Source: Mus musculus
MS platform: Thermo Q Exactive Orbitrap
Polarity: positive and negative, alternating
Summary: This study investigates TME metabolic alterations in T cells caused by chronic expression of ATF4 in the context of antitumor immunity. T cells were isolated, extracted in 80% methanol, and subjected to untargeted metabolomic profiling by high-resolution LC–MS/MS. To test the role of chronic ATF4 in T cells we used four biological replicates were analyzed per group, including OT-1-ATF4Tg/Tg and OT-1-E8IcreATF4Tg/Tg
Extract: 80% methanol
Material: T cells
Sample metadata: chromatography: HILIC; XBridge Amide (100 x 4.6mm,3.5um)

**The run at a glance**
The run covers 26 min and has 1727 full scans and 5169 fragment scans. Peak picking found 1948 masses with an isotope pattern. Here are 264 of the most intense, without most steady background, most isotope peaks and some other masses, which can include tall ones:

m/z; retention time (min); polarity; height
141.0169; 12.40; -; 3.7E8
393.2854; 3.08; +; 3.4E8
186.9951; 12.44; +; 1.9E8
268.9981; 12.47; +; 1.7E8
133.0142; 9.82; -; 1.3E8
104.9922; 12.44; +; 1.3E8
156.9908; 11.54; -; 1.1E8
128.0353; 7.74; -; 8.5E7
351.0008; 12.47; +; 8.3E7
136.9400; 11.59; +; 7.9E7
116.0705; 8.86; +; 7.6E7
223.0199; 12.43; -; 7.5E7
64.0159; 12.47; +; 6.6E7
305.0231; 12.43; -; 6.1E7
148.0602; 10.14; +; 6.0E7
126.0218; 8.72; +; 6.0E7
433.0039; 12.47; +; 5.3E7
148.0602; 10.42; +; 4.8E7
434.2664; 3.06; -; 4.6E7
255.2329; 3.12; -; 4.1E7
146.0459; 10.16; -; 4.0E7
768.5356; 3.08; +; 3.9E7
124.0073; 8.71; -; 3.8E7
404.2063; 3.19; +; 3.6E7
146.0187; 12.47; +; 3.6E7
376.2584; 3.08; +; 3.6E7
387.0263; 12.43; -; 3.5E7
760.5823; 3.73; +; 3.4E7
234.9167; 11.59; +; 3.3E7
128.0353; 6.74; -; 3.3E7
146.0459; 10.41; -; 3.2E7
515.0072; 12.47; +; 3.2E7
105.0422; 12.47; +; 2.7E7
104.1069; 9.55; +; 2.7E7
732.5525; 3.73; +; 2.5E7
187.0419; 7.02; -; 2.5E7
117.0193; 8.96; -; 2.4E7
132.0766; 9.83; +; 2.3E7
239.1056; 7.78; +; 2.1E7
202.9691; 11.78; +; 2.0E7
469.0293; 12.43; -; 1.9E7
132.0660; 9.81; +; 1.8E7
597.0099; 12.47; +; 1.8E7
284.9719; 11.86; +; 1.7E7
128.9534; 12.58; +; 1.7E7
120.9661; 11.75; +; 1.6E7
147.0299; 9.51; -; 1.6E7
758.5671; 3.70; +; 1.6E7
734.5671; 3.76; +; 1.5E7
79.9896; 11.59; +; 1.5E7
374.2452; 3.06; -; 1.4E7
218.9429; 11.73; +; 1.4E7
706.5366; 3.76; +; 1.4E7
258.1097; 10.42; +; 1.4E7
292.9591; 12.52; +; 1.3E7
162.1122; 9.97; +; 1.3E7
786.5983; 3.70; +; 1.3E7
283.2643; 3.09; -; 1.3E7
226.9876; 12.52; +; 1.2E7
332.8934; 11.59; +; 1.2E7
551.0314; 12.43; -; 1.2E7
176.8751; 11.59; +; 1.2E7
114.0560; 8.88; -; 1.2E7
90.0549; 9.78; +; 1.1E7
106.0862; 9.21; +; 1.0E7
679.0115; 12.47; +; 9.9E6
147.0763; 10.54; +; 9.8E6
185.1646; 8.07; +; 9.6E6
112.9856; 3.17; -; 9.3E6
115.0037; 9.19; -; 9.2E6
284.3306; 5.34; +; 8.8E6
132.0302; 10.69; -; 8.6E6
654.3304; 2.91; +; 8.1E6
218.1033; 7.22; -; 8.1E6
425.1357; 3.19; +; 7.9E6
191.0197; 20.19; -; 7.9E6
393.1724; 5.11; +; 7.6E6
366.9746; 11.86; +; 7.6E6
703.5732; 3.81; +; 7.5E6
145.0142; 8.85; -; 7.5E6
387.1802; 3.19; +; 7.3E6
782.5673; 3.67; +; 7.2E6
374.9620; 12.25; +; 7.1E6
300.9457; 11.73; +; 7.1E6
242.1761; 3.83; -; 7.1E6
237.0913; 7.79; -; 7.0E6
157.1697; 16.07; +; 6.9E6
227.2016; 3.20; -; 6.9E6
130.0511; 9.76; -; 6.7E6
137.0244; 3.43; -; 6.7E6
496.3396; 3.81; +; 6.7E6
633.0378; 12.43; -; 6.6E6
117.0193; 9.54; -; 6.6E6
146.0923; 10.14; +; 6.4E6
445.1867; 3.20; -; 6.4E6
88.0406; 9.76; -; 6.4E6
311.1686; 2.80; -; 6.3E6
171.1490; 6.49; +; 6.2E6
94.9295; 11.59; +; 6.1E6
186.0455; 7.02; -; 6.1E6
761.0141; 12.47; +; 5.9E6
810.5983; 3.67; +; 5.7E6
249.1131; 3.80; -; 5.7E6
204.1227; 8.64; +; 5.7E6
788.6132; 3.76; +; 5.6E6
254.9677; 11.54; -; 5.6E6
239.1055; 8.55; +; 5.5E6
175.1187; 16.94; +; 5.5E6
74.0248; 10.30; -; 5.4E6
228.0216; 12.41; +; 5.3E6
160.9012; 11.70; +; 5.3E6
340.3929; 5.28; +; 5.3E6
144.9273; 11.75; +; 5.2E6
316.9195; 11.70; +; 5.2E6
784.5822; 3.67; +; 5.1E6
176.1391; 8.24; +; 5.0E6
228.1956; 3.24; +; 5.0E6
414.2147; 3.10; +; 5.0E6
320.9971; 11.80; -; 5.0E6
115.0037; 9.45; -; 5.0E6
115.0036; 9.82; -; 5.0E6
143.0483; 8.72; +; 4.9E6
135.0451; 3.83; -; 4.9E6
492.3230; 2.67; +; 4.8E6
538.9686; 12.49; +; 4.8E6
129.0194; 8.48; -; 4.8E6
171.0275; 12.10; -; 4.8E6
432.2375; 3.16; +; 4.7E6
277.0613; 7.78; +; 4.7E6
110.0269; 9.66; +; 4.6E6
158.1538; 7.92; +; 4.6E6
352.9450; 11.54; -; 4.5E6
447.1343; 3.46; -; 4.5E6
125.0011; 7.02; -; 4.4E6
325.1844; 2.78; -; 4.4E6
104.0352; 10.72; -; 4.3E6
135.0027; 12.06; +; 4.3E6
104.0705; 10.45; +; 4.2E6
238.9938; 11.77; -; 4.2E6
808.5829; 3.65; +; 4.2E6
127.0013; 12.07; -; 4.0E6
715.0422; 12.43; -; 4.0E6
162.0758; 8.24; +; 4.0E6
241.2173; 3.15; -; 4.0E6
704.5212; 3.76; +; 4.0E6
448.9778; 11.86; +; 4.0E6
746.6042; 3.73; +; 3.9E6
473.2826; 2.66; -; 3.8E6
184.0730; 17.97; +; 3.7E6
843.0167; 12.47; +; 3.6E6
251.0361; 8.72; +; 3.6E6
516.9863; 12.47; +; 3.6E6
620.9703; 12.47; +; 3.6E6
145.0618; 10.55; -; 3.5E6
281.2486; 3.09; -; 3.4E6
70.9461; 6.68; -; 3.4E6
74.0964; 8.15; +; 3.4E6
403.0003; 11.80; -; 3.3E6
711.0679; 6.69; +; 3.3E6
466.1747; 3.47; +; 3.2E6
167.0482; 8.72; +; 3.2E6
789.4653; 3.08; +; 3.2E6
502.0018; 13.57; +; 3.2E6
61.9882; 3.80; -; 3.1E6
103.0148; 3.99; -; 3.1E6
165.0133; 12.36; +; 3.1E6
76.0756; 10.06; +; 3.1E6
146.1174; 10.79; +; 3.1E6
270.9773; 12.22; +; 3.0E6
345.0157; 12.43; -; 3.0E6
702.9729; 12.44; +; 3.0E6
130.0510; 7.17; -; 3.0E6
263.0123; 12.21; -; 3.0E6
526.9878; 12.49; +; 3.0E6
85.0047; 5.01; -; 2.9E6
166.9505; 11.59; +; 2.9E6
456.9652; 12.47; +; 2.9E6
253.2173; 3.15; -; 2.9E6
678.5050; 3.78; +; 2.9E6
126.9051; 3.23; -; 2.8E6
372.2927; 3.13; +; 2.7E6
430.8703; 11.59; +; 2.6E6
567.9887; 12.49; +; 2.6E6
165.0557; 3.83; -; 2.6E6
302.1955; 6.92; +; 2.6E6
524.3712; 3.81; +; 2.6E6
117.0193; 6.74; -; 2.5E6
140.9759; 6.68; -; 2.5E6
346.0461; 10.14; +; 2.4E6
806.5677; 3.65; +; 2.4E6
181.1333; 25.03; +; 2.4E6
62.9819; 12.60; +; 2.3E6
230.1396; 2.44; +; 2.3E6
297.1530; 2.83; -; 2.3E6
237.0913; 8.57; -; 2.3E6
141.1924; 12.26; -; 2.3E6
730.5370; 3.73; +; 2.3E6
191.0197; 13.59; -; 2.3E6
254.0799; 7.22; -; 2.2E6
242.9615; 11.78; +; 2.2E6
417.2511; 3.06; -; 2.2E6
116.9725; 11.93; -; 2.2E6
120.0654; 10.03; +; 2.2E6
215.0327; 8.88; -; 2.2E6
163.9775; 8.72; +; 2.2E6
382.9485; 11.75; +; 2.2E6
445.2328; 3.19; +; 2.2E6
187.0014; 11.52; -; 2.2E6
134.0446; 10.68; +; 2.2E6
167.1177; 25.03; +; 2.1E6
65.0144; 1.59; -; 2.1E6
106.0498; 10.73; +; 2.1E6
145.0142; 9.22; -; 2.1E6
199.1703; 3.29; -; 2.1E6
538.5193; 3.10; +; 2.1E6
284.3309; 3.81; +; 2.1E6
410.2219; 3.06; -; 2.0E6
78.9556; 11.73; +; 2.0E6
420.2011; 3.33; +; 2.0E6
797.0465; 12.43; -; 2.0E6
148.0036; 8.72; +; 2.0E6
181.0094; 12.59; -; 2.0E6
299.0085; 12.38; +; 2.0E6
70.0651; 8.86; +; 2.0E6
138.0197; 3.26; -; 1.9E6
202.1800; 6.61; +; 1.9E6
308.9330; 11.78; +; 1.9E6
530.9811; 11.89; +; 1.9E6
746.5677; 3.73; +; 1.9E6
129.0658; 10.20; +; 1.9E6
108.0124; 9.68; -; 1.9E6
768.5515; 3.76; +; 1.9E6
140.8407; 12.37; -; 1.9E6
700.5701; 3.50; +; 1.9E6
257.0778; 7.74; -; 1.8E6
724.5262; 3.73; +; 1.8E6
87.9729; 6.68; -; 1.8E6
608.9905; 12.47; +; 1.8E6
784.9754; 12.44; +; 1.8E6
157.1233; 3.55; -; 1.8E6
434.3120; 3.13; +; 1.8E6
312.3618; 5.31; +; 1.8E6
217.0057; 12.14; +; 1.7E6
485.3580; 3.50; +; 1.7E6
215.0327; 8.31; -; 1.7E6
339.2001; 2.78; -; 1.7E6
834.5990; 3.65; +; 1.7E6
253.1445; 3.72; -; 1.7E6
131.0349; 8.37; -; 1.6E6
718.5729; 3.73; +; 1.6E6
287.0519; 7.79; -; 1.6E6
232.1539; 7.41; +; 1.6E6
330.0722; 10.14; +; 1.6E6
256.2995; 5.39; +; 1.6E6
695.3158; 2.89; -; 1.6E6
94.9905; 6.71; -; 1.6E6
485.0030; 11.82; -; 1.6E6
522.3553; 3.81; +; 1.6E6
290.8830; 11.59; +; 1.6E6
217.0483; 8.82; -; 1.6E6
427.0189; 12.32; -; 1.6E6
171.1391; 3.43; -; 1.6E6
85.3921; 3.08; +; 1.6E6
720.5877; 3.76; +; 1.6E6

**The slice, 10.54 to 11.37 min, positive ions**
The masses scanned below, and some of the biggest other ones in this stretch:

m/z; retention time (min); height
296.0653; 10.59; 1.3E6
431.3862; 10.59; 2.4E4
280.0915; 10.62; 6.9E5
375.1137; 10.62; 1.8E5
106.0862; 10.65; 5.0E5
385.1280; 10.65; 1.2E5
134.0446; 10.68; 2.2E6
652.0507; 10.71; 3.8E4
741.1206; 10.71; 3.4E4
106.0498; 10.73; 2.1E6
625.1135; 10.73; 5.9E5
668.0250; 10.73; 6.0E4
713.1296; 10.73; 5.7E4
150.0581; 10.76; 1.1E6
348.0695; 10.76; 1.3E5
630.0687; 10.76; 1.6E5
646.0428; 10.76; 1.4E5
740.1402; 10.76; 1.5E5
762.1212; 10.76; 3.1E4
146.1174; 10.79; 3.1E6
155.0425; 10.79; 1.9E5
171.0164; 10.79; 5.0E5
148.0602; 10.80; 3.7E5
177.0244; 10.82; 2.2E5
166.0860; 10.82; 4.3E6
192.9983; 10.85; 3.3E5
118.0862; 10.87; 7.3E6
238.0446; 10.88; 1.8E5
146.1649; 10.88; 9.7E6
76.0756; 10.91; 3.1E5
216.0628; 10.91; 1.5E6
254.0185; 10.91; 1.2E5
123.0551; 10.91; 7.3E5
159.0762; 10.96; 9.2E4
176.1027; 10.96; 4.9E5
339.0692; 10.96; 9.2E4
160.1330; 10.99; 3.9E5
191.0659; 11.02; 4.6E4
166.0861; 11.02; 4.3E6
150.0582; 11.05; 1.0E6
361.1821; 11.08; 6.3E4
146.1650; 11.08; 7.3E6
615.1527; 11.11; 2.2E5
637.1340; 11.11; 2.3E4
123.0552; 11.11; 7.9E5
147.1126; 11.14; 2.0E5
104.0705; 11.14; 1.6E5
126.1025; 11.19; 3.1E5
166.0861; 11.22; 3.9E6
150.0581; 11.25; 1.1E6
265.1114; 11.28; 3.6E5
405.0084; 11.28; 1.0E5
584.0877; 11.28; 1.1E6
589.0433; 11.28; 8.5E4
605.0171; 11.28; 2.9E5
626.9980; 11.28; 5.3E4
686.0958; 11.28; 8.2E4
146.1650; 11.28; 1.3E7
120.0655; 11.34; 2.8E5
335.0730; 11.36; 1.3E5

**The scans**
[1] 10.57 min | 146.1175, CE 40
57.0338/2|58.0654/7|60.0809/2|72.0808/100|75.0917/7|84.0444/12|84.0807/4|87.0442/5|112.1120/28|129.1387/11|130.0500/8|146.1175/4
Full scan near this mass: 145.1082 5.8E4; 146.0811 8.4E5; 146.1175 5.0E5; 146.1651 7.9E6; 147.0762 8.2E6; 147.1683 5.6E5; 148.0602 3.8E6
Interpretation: Ion formula C7H16NO2+; adduct and structure open. Estimated probability 1.00. Class: Carboxylic acids and derivatives.
Fragment ions: 58.0654 C3H8N+; 72.0808 C4H10N+; 84.0444 C4H6NO+; 87.0442 C4H7O2+; 146.1175 C7H16NO2+ (precursor)

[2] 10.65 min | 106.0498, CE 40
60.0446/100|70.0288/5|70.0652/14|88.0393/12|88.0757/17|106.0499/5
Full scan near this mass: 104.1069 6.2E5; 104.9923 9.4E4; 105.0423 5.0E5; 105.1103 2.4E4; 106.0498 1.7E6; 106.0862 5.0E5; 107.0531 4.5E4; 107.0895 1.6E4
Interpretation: C3H8NO3+; most likely C3H7NO3 as [M+H]+. No structure assigned. Estimated probability 0.95. Class: Carboxylic acids and derivatives.
Fragment ions: 60.0446 C2H6NO+; 70.0288 C3H4NO+; 88.0393 C3H6NO2+; 106.0499 C3H8NO3+ (precursor)
Chance of each structure for C3H7NO3 [M+H]+: 40% SERINE, NC(CO)C(=O)O; 60% something else

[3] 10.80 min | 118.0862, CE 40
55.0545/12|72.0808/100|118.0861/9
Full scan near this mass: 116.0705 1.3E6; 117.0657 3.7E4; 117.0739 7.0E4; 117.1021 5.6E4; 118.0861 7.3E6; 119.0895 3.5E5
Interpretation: Ion formula C5H12NO2+; adduct and structure open. Estimated probability 1.00. Class: Carboxylic acids and derivatives.
Fragment ions: 55.0545 C4H7+; 72.0808 C4H10N+; 118.0861 C5H12NO2+ (precursor)

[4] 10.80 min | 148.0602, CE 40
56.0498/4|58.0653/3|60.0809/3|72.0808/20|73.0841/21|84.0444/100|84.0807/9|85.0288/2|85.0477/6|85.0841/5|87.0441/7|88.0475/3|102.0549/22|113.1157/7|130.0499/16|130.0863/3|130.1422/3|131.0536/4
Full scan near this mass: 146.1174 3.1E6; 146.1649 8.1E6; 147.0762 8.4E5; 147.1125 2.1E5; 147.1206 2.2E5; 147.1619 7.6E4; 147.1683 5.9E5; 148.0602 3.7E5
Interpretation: Level 3: C5H9NO4 | [M+H]+ | glutamic acid or isomer | NC(CCC(=O)O)C(=O)O. Belongs to Organic acids and derivatives / Carboxylic acids and derivatives.
Fragment ions: 56.0498 C3H6N+; 84.0444 C4H6NO+; 85.0288 C4H5O2+; 102.0549 C4H8NO2+; 130.0499 C5H8NO3+

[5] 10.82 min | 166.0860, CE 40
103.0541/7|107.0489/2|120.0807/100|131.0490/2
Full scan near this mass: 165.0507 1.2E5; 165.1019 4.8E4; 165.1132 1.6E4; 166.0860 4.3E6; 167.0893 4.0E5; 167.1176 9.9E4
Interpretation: Level 2: Phenylalanine | C9H11NO2 | [M+H]+ | NC(Cc1ccccc1)C(=O)O. Belongs to Organic acids and derivatives / Carboxylic acids and derivatives.
Fragment ions: 103.0541 C8H7+; 107.0489 C7H7O+; 120.0807 C8H10N+; 131.0490 C9H7O+

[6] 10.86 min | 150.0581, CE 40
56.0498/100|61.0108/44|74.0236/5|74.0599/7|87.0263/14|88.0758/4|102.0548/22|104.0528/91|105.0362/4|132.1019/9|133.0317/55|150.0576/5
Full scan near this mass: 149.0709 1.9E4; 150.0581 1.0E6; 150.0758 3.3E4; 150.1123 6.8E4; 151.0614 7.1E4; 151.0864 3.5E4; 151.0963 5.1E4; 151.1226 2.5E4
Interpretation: [M+H]+, C5H11NO2S, CSCCC(N)C(=O)O, Methionine [level 2]. (Organic acids and derivatives / Carboxylic acids and derivatives).
Fragment ions: 56.0498 C3H6N+; 61.0108 C2H5S+; 74.0236 C2H4NO2+; 74.0599 C3H8NO+; 87.0263 C4H7S+; 102.0548 C4H8NO2+; 104.0528 C4H10NS+; 105.0362 C4H9OS+; 133.0317 C5H9O2S+; 150.0576 C5H12NO2S+ (precursor)

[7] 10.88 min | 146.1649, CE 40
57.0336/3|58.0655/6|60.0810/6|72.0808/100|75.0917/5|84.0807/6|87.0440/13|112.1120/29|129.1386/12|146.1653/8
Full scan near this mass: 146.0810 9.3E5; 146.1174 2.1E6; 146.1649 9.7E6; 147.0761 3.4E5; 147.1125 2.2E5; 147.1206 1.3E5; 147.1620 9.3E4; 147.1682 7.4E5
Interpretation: [M+H]+ of spermidine (C7H19N3); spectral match. NCCCCNCCCN No standard was run, so an isomer is possible. (Organonitrogen compounds).
Fragment ions: 58.0655 C3H8N+; 72.0808 C4H10N+ from *CCCCN; 75.0917 C3H11N2+; 129.1386 C7H17N2+; 146.1653 C7H20N3+ (precursor)

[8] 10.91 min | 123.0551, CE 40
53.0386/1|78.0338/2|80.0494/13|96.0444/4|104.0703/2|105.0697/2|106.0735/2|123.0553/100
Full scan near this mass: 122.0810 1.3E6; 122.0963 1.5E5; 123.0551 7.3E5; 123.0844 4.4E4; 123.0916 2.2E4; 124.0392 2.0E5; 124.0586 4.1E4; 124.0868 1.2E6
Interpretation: C6H6N2O, seen as [M+H]+; assigned to Nicotinamide, NC(=O)c1cccnc1. Estimated probability 0.93. Class: Pyridines and derivatives.
Fragment ions: 53.0386 C4H5+; 78.0338 C5H4N+; 80.0494 C5H6N+; 96.0444 C5H6NO+; 123.0553 C6H7N2O+ (precursor)
Chance of each structure for C6H6N2O [M+H]+: 93% Nicotinamide, NC(=O)c1cccnc1; 7% something else

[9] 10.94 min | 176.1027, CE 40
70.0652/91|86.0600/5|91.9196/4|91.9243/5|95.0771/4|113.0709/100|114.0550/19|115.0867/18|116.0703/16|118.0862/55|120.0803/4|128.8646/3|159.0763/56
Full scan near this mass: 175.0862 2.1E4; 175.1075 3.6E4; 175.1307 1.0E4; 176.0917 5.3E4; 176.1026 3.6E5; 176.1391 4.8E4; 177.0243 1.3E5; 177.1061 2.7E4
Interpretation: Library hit: Citrulline; C6H13N3O3; [M+H]+; O=C(N)NCCCC(N)C(=O)O. Belongs to Organic acids and derivatives > Carboxylic acids and derivatives.
Fragment ions: 70.0652 C4H8N+; 86.0600 C4H8NO+; 113.0709 C5H9N2O+; 114.0550 C5H8NO2+; 115.0867 C5H11N2O+; 116.0703 C5H10NO2+ from *CCCC(N)C(=O)O; 118.0862 C5H12NO2+ from *CCCC(N)C(=O)O; 159.0763 C6H11N2O3+

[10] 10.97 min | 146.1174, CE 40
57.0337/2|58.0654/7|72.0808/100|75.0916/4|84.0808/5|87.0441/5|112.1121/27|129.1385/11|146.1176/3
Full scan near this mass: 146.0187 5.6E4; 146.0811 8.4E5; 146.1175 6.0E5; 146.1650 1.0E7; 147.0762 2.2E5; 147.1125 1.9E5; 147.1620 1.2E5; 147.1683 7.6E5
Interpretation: Ion formula C7H16NO2+; adduct and structure open. Estimated probability 1.00. Class: Carboxylic acids and derivatives.
Fragment ions: 58.0654 C3H8N+; 72.0808 C4H10N+; 84.0808 C5H10N+; 87.0441 C4H7O2+; 146.1176 C7H16NO2+ (precursor)

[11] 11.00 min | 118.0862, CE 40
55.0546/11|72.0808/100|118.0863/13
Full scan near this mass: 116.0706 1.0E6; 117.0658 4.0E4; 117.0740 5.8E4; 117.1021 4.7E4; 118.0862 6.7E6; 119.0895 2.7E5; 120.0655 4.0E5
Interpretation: Ion formula C5H12NO2+; adduct and structure open. Estimated probability 1.00. Class: Carboxylic acids and derivatives.
Fragment ions: 55.0546 C4H7+; 72.0808 C4H10N+; 118.0863 C5H12NO2+ (precursor)

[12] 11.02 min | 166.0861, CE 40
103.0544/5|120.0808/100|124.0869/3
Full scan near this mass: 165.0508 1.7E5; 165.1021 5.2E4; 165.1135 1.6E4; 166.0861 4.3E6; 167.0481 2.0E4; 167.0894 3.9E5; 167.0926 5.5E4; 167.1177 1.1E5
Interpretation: Phenylalanine, C9H11NO2, [M+H]+, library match (level 2). SMILES NC(Cc1ccccc1)C(=O)O. Belongs to Organic acids and derivatives / Carboxylic acids and derivatives.
Fragment ions: 103.0544 C8H7+; 120.0808 C8H10N+

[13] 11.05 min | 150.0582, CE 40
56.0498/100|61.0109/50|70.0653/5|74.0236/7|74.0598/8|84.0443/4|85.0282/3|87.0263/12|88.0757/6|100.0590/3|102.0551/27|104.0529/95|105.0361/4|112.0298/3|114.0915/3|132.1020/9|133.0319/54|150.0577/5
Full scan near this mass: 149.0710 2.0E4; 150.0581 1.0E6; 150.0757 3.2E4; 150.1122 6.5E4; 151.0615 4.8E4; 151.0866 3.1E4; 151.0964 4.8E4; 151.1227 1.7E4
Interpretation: C5H11NO2S, seen as [M+H]+. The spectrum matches Methionine, CSCCC(N)C(=O)O (MSI level 2). Stereochemistry is not determined. Compound class: Organic acids and derivatives / Carboxylic acids and derivatives.
Fragment ions: 56.0498 C3H6N+; 61.0109 C2H5S+; 74.0236 C2H4NO2+; 74.0598 C3H8NO+; 84.0443 C4H6NO+; 85.0282 C4H5O2+; 87.0263 C4H7S+; 102.0551 C4H8NO2+; 104.0529 C4H10NS+; 105.0361 C4H9OS+; 133.0319 C5H9O2S+; 150.0577 C5H12NO2S+ (precursor)

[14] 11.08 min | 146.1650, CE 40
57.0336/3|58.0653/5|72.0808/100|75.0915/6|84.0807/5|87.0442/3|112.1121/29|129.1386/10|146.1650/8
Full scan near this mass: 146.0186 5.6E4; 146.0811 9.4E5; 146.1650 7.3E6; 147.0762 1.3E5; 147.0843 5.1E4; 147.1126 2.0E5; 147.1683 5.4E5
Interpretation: C7H19N3, seen as [M+H]+. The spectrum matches spermidine, NCCCNCCCCN (MSI level 2). Stereochemistry is not determined. Class: Organonitrogen compounds.
Fragment ions: 58.0653 C3H8N+; 72.0808 C4H10N+ from *CCCCN; 75.0915 C3H11N2+; 129.1386 C7H17N2+; 146.1650 C7H20N3+ (precursor)

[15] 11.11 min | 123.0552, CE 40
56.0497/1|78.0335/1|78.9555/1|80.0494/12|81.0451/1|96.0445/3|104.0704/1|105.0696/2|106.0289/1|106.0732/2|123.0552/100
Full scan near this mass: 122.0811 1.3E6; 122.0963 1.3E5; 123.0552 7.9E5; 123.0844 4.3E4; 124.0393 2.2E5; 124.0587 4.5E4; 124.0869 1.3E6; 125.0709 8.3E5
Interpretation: C6H6N2O, seen as [M+H]+; assigned to Nicotinamide, NC(=O)c1cccnc1. Estimated probability 0.94. Class: Pyridines and derivatives.
Fragment ions: 56.0497 C3H6N+; 78.0335 C5H4N+; 80.0494 C5H6N+; 81.0451 C4H5N2+; 96.0445 C5H6NO+; 106.0289 C6H4NO+; 123.0552 C6H7N2O+ (precursor)
Chance of each structure for C6H6N2O [M+H]+: 94% Nicotinamide, NC(=O)c1cccnc1; 6% something else

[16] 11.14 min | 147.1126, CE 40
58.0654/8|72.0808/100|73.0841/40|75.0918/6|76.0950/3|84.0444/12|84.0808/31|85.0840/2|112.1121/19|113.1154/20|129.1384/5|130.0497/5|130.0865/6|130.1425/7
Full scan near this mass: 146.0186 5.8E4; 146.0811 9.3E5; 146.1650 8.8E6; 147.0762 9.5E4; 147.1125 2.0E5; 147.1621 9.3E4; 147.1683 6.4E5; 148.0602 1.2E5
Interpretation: Ion formula C6H15N2O2+; adduct and structure open. Estimated probability 1.00.
Fragment ions: 58.0654 C3H8N+; 72.0808 C4H10N+; 75.0918 C3H11N2+; 84.0444 C4H6NO+; 84.0808 C5H10N+; 130.0865 C6H12NO2+

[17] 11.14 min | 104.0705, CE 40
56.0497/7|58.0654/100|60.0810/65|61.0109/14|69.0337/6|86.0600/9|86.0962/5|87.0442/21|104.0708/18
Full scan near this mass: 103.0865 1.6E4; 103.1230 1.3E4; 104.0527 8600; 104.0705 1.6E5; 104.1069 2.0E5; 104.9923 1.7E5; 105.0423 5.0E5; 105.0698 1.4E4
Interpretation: C4H10NO2+; most likely C4H9NO2 as [M+H]+. No structure assigned. Estimated probability 0.99. Class: Carboxylic acids and derivatives.
Fragment ions: 56.0497 C3H6N+; 58.0654 C3H8N+; 60.0810 C3H10N+; 69.0337 C4H5O+; 86.0600 C4H8NO+; 87.0442 C4H7O2+; 104.0708 C4H10NO2+ (precursor)
Chance of each structure for C4H9NO2 [M+H]+: 30% gamma-Aminobutyric acid, NCCCC(=O)O; 70% something else

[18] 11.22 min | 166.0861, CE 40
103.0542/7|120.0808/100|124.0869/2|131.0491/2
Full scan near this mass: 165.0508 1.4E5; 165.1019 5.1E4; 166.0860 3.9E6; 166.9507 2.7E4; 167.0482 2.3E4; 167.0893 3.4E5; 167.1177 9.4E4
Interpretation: C9H11NO2, seen as [M+H]+; assigned to Phenylalanine, NC(Cc1ccccc1)C(=O)O. Estimated probability 0.95. Class: Carboxylic acids and derivatives.
Fragment ions: 103.0542 C8H7+; 120.0808 C8H10N+ phenylalanine immonium
Chance of each structure for C9H11NO2 [M+H]+: 95% Phenylalanine, NC(Cc1ccccc1)C(=O)O; 5% something else

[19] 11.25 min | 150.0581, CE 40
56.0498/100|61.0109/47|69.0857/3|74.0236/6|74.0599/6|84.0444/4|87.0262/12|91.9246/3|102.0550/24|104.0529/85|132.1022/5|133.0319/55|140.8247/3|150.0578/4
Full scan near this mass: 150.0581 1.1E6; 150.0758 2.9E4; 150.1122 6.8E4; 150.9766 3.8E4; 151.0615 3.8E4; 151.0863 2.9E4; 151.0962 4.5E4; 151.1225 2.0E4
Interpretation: C5H11NO2S, seen as [M+H]+. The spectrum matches Methionine, CSCCC(N)C(=O)O (MSI level 2). Belongs to Organic acids and derivatives > Carboxylic acids and derivatives.
Fragment ions: 56.0498 C3H6N+; 61.0109 C2H5S+; 74.0236 C2H4NO2+; 74.0599 C3H8NO+; 84.0444 C4H6NO+; 87.0262 C4H7S+; 102.0550 C4H8NO2+; 104.0529 C4H10NS+; 133.0319 C5H9O2S+; 150.0578 C5H12NO2S+ (precursor)

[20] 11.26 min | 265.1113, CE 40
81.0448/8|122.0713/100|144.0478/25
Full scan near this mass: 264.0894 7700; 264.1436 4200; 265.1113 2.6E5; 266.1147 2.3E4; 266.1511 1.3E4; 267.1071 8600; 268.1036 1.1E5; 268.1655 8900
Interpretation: Ion formula C12H17N4OS+; adduct and structure open. Estimated probability 1.00. Class: Diazines.
Fragment ions: 81.0448 C4H5N2+; 122.0713 C6H8N3+; 144.0478 C6H10NOS+

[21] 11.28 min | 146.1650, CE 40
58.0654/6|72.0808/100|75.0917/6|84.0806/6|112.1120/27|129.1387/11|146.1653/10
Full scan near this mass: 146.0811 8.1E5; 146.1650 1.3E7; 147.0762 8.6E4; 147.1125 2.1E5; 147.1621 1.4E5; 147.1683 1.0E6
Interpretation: Putatively spermidine (C7H19N3, [M+H]+): NCCCCNCCCN. Belongs to Organonitrogen compounds.
Fragment ions: 58.0654 C3H8N+; 72.0808 C4H10N+ from *CCCCN; 75.0917 C3H11N2+; 129.1387 C7H17N2+; 146.1653 C7H20N3+ (precursor)

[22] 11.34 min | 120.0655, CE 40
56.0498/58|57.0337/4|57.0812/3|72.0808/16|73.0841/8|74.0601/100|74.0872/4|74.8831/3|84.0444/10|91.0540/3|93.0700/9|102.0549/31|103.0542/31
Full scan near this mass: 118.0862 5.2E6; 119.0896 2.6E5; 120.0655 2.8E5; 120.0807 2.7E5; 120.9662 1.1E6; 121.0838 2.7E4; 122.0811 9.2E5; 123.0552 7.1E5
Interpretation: C4H10NO3+; most likely C4H9NO3 as [M+H]+. No structure assigned. Estimated probability 0.97. Class: Carboxylic acids and derivatives.
Fragment ions: 56.0498 C3H6N+; 74.0601 C3H8NO+; 84.0444 C4H6NO+; 102.0549 C4H8NO2+
Chance of each structure for C4H9NO3 [M+H]+: 16% threonine, CC(O)C(N)C(=O)O; 84% something else

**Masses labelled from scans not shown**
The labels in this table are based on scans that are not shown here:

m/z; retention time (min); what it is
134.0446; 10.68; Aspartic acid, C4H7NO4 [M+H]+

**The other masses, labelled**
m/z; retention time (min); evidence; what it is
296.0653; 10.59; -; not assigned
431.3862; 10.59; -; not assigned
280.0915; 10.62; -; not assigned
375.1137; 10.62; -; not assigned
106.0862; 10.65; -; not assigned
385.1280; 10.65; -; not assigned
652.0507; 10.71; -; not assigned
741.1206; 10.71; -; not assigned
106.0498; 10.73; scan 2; probably C3H7NO3 [M+H]+
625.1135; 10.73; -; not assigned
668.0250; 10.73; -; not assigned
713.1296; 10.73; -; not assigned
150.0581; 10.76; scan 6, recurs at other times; putatively Methionine, C5H11NO2S [M+H]+ (perhaps background, or a peak's tail)
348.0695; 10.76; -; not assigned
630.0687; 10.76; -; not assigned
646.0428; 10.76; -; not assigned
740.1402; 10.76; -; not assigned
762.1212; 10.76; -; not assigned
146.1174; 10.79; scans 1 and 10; C7H16NO2+
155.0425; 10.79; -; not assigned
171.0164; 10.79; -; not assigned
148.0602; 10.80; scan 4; tentatively glutamic acid or an isomer, C5H9NO4 [M+H]+
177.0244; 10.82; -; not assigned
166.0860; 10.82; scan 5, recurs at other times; putatively Phenylalanine, C9H11NO2 [M+H]+ (perhaps background, or a peak's tail)
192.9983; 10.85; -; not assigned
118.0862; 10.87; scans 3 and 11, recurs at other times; C5H12NO2+ (perhaps background, or a peak's tail)
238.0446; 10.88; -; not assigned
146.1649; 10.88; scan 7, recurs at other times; putatively spermidine, C7H19N3 [M+H]+ (perhaps background, or a peak's tail)
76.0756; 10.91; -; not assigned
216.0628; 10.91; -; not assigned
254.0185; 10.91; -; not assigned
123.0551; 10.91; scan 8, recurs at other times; Nicotinamide, C6H6N2O [M+H]+ (perhaps background, or a peak's tail)
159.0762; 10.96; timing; probably [M+H-NH3]+ of the molecule that gives 176.1027 (putatively Citrulline)
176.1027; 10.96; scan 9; putatively Citrulline, C6H13N3O3 [M+H]+
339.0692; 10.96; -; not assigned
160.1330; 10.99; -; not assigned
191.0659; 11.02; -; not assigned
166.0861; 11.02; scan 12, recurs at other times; putatively Phenylalanine, C9H11NO2 [M+H]+ (perhaps background, or a peak's tail)
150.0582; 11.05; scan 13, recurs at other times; putatively Methionine, C5H11NO2S [M+H]+ (perhaps background, or a peak's tail)
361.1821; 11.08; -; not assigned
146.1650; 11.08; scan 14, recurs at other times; putatively spermidine, C7H19N3 [M+H]+ (perhaps background, or a peak's tail)
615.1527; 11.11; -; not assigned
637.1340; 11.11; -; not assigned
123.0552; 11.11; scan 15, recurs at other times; Nicotinamide, C6H6N2O [M+H]+ (perhaps background, or a peak's tail)
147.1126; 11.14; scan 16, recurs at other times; C6H15N2O2+ (perhaps background, or a peak's tail)
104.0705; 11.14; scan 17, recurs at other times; probably C4H9NO2 [M+H]+ (perhaps background, or a peak's tail)
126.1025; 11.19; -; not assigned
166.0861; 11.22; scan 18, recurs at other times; Phenylalanine, C9H11NO2 [M+H]+ (perhaps background, or a peak's tail)
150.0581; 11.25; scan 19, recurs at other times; putatively Methionine, C5H11NO2S [M+H]+ (perhaps background, or a peak's tail)
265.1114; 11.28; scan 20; C12H17N4OS+
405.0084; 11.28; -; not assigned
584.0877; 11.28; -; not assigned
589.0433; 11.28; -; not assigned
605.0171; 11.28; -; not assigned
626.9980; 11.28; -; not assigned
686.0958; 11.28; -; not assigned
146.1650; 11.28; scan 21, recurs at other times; putatively spermidine, C7H19N3 [M+H]+ (perhaps background, or a peak's tail)
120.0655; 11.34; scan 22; probably C4H9NO3 [M+H]+
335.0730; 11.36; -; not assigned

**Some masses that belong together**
- At 10.96 min, 2 masses probably come from one molecule, putatively Citrulline (C6H13N3O3): 176.1027 [M+H]+ and 159.0762 [M+H-NH3]+.